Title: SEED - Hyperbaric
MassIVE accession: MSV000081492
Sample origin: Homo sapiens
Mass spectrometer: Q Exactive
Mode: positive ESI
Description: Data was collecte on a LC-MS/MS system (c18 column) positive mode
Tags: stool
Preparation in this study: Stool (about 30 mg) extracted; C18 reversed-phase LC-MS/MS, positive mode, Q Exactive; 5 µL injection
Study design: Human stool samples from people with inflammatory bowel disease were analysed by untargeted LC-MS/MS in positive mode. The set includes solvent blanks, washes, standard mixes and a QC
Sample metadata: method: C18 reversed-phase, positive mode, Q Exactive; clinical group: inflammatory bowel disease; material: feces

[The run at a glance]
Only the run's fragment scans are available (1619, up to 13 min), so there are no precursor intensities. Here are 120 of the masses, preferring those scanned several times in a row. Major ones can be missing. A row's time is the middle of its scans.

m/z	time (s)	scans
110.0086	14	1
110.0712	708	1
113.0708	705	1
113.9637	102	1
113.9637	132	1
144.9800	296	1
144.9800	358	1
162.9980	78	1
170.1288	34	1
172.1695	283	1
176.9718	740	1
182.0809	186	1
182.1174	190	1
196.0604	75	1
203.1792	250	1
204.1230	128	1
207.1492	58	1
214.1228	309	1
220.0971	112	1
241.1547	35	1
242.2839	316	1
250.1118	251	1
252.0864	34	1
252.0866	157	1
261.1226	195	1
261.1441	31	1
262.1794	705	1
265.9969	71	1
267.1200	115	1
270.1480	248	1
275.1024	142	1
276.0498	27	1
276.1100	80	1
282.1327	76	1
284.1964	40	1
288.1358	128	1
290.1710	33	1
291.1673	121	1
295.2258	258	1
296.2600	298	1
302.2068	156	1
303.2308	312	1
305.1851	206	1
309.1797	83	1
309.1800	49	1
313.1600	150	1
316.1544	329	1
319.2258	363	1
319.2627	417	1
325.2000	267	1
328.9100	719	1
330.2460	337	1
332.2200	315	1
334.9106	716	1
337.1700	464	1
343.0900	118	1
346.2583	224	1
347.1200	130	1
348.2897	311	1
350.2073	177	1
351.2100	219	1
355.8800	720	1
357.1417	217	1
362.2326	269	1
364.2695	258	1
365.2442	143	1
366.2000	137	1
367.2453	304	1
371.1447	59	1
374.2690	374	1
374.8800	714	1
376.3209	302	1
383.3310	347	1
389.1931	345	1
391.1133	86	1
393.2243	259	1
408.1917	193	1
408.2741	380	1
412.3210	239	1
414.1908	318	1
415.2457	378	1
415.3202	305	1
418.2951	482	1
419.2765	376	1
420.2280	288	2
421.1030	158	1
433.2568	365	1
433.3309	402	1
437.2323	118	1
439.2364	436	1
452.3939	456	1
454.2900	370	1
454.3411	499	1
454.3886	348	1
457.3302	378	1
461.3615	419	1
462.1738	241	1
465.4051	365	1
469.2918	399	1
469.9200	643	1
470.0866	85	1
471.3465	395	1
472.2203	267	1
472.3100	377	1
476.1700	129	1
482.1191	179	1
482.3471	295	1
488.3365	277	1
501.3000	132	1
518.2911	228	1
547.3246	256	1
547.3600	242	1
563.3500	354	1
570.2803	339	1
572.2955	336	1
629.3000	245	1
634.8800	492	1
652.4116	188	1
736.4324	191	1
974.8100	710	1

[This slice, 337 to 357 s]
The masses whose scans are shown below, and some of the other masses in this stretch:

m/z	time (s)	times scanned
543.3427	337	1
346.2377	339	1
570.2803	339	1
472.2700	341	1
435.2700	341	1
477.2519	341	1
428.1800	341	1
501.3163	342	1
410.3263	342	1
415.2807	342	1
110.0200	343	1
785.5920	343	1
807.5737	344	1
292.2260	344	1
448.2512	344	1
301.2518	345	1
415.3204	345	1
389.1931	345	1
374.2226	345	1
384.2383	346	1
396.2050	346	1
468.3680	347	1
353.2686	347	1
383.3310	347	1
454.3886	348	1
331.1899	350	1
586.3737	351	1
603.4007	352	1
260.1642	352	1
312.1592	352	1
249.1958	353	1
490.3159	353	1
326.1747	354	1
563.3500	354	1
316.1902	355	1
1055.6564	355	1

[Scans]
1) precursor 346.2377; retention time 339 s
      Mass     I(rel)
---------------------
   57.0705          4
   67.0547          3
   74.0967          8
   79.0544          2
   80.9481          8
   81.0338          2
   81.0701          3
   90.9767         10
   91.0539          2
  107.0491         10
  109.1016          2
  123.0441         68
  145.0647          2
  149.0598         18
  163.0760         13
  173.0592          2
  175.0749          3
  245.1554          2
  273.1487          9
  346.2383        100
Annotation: Likely formula C21H31NO3 ([M+H]+, ion C21H32NO3+). Class: Phenols.
Possible structures for C21H31NO3 [M+H]+ (probability): CC(C)CNC(=O)C=CC=CCCCCCCc1ccc(O)c(O)c1 (in silico), p=0.21 | none of these, p=0.79

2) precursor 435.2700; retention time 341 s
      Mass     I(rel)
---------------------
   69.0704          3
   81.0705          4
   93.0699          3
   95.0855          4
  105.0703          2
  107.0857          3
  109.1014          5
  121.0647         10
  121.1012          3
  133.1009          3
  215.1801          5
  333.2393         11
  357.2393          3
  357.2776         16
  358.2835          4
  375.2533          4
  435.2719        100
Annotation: By mass alone: 121.0647 C8H9O+, 109.1014 C8H13+, 95.0855 C7H11+, 93.0699 C7H9+, 81.0705 C6H9+.

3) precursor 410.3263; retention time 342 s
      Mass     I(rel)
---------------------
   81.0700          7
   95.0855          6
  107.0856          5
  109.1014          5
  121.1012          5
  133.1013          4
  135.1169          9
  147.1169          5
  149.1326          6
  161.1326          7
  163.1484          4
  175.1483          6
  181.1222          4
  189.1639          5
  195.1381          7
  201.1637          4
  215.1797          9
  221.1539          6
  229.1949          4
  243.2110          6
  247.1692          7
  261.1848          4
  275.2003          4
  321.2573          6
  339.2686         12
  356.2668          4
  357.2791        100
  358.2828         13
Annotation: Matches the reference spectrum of Deoxycholic acid. Formula C24H40O4, ion [M+NH4]+, structure C1(O)CCC2(C)C(CCC3C2CC(O)C2(C)C(C(C)CCC(=O)O)CCC32)C1. The isomer ChenoDeoxyCholic acid (CC(CCC(=O)O)C1CCC2C3C(O)CC4CC(O)CCC4(C)C3CCC12C) fits about as well. Class: Lipids and lipid-like molecules > Steroids and steroid derivatives.

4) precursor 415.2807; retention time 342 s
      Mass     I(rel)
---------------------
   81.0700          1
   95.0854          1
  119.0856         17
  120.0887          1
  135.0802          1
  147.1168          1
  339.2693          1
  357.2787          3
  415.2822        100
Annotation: Comes out with scan 3, and the two masses fit one molecule, C24H40O4, as [M+NH4]+ there and [M+Na]+ here. Tentatively Deoxycholic acid, CC(CCC(=O)O)C1CCC2C3CCC4CC(O)CCC4(C)C3CC(O)C12C (C24H40O4, [M+Na]+).
Possible structures for C24H40O4 [M+Na]+ (probability): Deoxycholic acid, CC(CCC(=O)O)C1CCC2C3CCC4CC(O)CCC4(C)C3CC(O)C12C, p=0.64 | none of these, p=0.36

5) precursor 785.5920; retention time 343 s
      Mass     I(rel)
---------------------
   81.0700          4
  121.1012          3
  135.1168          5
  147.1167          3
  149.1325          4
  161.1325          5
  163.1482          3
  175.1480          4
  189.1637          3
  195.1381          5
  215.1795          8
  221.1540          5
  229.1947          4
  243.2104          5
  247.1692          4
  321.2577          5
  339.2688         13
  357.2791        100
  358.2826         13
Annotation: Comes out with scan 3, and together they fit one molecule, C24H40O4, as [M+NH4]+ there and [2M+H]+ here. So this ion is probably C48H81O8+.

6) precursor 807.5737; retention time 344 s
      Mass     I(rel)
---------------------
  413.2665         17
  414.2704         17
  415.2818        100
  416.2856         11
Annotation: Comes out with scan 3, and together they fit one molecule, C24H40O4, as [M+NH4]+ there and [2M+Na]+ here. That would make the ion C48H80NaO8+.

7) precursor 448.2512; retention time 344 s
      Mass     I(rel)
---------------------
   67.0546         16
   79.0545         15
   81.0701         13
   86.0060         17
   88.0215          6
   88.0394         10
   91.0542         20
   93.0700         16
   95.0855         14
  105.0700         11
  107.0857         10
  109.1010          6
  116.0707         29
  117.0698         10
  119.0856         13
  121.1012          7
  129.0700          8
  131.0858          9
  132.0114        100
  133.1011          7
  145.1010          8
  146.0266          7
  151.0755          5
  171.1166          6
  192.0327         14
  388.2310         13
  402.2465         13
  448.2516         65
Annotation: Best formula C25H37NO4S as [M+H]+; not identified further.

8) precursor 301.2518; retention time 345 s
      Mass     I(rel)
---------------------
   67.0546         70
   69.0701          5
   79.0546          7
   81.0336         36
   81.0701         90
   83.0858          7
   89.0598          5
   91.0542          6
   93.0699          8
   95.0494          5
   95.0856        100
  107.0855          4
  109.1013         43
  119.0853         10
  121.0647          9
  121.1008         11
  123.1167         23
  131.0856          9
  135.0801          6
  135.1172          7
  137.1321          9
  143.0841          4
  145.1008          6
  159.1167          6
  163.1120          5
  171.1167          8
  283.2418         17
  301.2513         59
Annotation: Composition C21H33O+; not identified further.

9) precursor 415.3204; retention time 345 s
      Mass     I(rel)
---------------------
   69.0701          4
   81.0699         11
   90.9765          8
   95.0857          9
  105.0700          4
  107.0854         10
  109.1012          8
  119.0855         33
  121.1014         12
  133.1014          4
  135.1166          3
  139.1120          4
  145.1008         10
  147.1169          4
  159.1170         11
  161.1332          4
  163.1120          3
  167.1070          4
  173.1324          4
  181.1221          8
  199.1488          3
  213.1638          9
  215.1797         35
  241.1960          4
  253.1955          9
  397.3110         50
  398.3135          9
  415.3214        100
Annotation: Composition C27H43O3+; not identified further.

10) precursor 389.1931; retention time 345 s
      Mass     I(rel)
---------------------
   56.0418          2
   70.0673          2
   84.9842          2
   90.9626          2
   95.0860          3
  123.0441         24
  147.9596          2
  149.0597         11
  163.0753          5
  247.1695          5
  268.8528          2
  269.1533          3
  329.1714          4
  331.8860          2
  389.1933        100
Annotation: Composition C20H30NaO6+; not identified further.

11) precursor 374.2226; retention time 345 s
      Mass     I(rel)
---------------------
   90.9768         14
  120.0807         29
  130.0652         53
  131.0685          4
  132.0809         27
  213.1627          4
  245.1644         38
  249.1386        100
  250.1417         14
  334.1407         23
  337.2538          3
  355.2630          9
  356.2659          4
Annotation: Best ion formula, uncertain: C24H28N3O+.

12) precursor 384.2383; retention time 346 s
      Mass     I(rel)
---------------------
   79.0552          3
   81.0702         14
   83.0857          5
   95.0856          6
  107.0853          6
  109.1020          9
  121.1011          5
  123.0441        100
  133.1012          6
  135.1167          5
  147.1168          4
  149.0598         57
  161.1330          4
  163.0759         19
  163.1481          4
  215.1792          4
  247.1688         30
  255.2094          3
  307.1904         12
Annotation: Best ion formula, uncertain: C20H34NO6+.

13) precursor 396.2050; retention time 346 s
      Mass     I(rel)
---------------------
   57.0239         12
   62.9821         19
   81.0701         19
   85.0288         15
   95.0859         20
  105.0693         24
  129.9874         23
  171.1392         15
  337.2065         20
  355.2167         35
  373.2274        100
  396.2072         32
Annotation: By mass alone: 105.0693 C8H9+, 95.0859 C7H11+, 85.0288 C4H5O2+, 81.0701 C6H9+.

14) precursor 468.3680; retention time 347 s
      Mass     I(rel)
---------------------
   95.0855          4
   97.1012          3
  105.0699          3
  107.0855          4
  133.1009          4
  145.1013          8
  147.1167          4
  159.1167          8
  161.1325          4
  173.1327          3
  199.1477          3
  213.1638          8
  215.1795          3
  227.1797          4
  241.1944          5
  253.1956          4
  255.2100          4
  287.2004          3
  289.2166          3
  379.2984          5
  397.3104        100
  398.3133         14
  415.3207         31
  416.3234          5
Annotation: Putatively trihydroxycholestanoic acid (C27H46O5, [M+NH4]+): CC(CCCC(C)C1CCC2C3C(O)CC4CC(O)CCC4(C)C3CC(O)C12C)C(=O)O A positional isomer or stereoisomer could give the same spectrum. Belongs to Steroids and steroid derivatives.

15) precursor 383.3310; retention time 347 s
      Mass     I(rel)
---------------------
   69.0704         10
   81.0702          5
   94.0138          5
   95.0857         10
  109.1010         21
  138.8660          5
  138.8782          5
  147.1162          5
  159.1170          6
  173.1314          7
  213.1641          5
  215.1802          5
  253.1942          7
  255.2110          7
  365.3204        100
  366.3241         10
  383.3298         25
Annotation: Composition C27H43O+; not identified further. Class: Steroids and steroid derivatives.

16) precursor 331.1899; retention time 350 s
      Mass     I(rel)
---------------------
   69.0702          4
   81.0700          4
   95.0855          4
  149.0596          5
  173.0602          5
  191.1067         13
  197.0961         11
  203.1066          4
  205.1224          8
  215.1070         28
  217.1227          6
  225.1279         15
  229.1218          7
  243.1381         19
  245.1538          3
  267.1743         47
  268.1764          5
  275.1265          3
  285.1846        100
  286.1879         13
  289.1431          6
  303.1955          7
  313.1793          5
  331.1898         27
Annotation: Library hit: carnosol; C20H26O4; [M+H]+; CC(C)c1cc2c(c(O)c1O)C13CCCC(C)(C)C1CC2OC3=O. Stereochemistry is not determined. Class: Prenol lipids.

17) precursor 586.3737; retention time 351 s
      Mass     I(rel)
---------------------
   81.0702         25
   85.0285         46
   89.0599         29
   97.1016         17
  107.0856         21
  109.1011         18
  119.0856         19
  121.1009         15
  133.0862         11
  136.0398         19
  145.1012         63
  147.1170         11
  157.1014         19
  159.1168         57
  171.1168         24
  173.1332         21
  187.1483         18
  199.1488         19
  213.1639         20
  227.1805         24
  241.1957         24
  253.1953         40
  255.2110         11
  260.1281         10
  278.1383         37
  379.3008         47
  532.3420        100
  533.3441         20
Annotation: Likely formula C34H51NO7 ([M+H]+, ion C34H52NO7+). Class: Steroids and steroid derivatives.

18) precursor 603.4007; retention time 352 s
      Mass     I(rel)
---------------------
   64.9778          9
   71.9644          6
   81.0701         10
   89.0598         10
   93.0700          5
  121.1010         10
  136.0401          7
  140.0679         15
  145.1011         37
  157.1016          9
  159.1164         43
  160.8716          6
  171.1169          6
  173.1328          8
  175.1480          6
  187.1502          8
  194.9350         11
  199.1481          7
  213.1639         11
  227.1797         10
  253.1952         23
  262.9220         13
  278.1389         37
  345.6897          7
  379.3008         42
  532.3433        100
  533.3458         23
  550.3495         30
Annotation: Comes out with scan 17, and together they fit one molecule, C34H51NO7, as [M+H]+ there and [M+NH4]+ here. That would make the ion C34H55N2O7+.

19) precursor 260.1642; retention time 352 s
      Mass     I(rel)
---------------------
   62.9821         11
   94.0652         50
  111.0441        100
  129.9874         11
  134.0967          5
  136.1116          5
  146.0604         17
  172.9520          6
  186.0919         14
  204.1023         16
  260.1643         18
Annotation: Likely formula C16H21NO2 ([M+H]+, ion C16H22NO2+). Class: Benzene and substituted derivatives.

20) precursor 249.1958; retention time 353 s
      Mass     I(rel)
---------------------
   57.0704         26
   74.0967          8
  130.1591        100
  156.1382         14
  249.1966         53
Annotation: Likely formula C15H24N2O ([M+H]+, ion C15H25N2O+). Class: Benzene and substituted derivatives.
Possible structures for C15H24N2O [M+H]+ (probability): 1,1-dibutyl-3-phenylurea, CCCCN(CCCC)C(=O)Nc1ccccc1, p=0.50 | CC(C)CN(CC(C)C)C(=O)Nc1ccccc1, p=0.20 | none of these, p=0.30

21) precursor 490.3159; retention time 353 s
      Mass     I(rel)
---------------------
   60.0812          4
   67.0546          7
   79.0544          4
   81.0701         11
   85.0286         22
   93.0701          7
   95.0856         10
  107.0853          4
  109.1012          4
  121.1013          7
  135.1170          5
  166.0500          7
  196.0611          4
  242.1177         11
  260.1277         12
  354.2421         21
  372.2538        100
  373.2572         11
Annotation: Likely formula C28H43NO6 ([M+H]+, ion C28H44NO6+).

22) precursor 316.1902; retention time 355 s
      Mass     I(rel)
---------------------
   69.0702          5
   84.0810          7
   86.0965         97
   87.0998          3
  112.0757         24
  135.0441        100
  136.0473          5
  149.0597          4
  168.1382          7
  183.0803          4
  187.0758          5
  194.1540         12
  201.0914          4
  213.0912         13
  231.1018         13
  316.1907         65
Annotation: Tentative: piperettine (C19H25NO3, [M+H]+), O=C(CCCCC=Cc1ccc2c(c1)OCO2)N1CCCCC1, or a close isomer. (Organoheterocyclic compounds / Benzodioxoles)

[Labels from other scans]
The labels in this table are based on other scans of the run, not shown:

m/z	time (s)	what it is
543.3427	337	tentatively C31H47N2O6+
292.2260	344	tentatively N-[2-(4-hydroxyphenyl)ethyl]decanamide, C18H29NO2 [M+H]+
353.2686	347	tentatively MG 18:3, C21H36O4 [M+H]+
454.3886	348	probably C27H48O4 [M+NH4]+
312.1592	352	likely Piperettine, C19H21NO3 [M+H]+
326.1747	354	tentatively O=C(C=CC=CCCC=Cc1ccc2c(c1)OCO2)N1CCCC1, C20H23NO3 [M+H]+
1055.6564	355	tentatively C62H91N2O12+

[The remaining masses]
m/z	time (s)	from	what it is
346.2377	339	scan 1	probably C21H31NO3 [M+H]+
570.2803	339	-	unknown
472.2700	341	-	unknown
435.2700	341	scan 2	unknown
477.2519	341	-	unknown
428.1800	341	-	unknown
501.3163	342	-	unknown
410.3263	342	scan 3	putatively Deoxycholic acid or an isomer, C24H40O4 [M+NH4]+
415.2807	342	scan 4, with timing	probably [M+Na]+ of the molecule that gives 410.3263 (putatively Deoxycholic acid or an isomer)
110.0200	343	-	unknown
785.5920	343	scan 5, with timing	probably [2M+H]+ of the molecule that gives 410.3263 (putatively Deoxycholic acid or an isomer)
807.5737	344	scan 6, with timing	probably [2M+Na]+ of the molecule that gives 410.3263 (putatively Deoxycholic acid or an isomer)
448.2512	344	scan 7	probably C25H37NO4S [M+H]+
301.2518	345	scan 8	C21H33O+
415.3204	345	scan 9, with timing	probably [M+H-2H2O]+ of the molecule that gives 468.3680 (putatively trihydroxycholestanoic acid)
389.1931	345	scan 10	C20H30NaO6+
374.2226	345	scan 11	tentatively C24H28N3O+
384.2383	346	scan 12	tentatively C20H34NO6+
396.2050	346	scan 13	unknown
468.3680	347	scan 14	putatively trihydroxycholestanoic acid, C27H46O5 [M+NH4]+
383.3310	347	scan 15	C27H43O+
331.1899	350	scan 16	putatively carnosol, C20H26O4 [M+H]+
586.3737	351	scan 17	probably C34H51NO7 [M+H]+
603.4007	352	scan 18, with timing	probably [M+NH4]+ of the molecule that gives 586.3737 (C34H51NO7)
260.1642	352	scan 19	probably C16H21NO2 [M+H]+
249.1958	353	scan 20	probably C15H24N2O [M+H]+
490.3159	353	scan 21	probably C28H43NO6 [M+H]+
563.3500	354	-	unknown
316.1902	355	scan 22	tentatively piperettine or an isomer, C19H25NO3 [M+H]+

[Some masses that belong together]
- At 342 s, 4 masses probably come from one molecule, putatively Deoxycholic acid or an isomer (C24H40O4): 410.3263 [M+NH4]+, 415.2807 [M+Na]+, 785.5920 [2M+H]+ and 807.5737 [2M+Na]+.
- At 347 s, 2 masses probably come from one molecule, putatively trihydroxycholestanoic acid (C27H46O5): 468.3680 [M+NH4]+ and 415.3204 [M+H-2H2O]+.
- At 351 s, 2 masses probably come from one molecule, C34H51NO7: 586.3737 [M+H]+ and 603.4007 [M+NH4]+.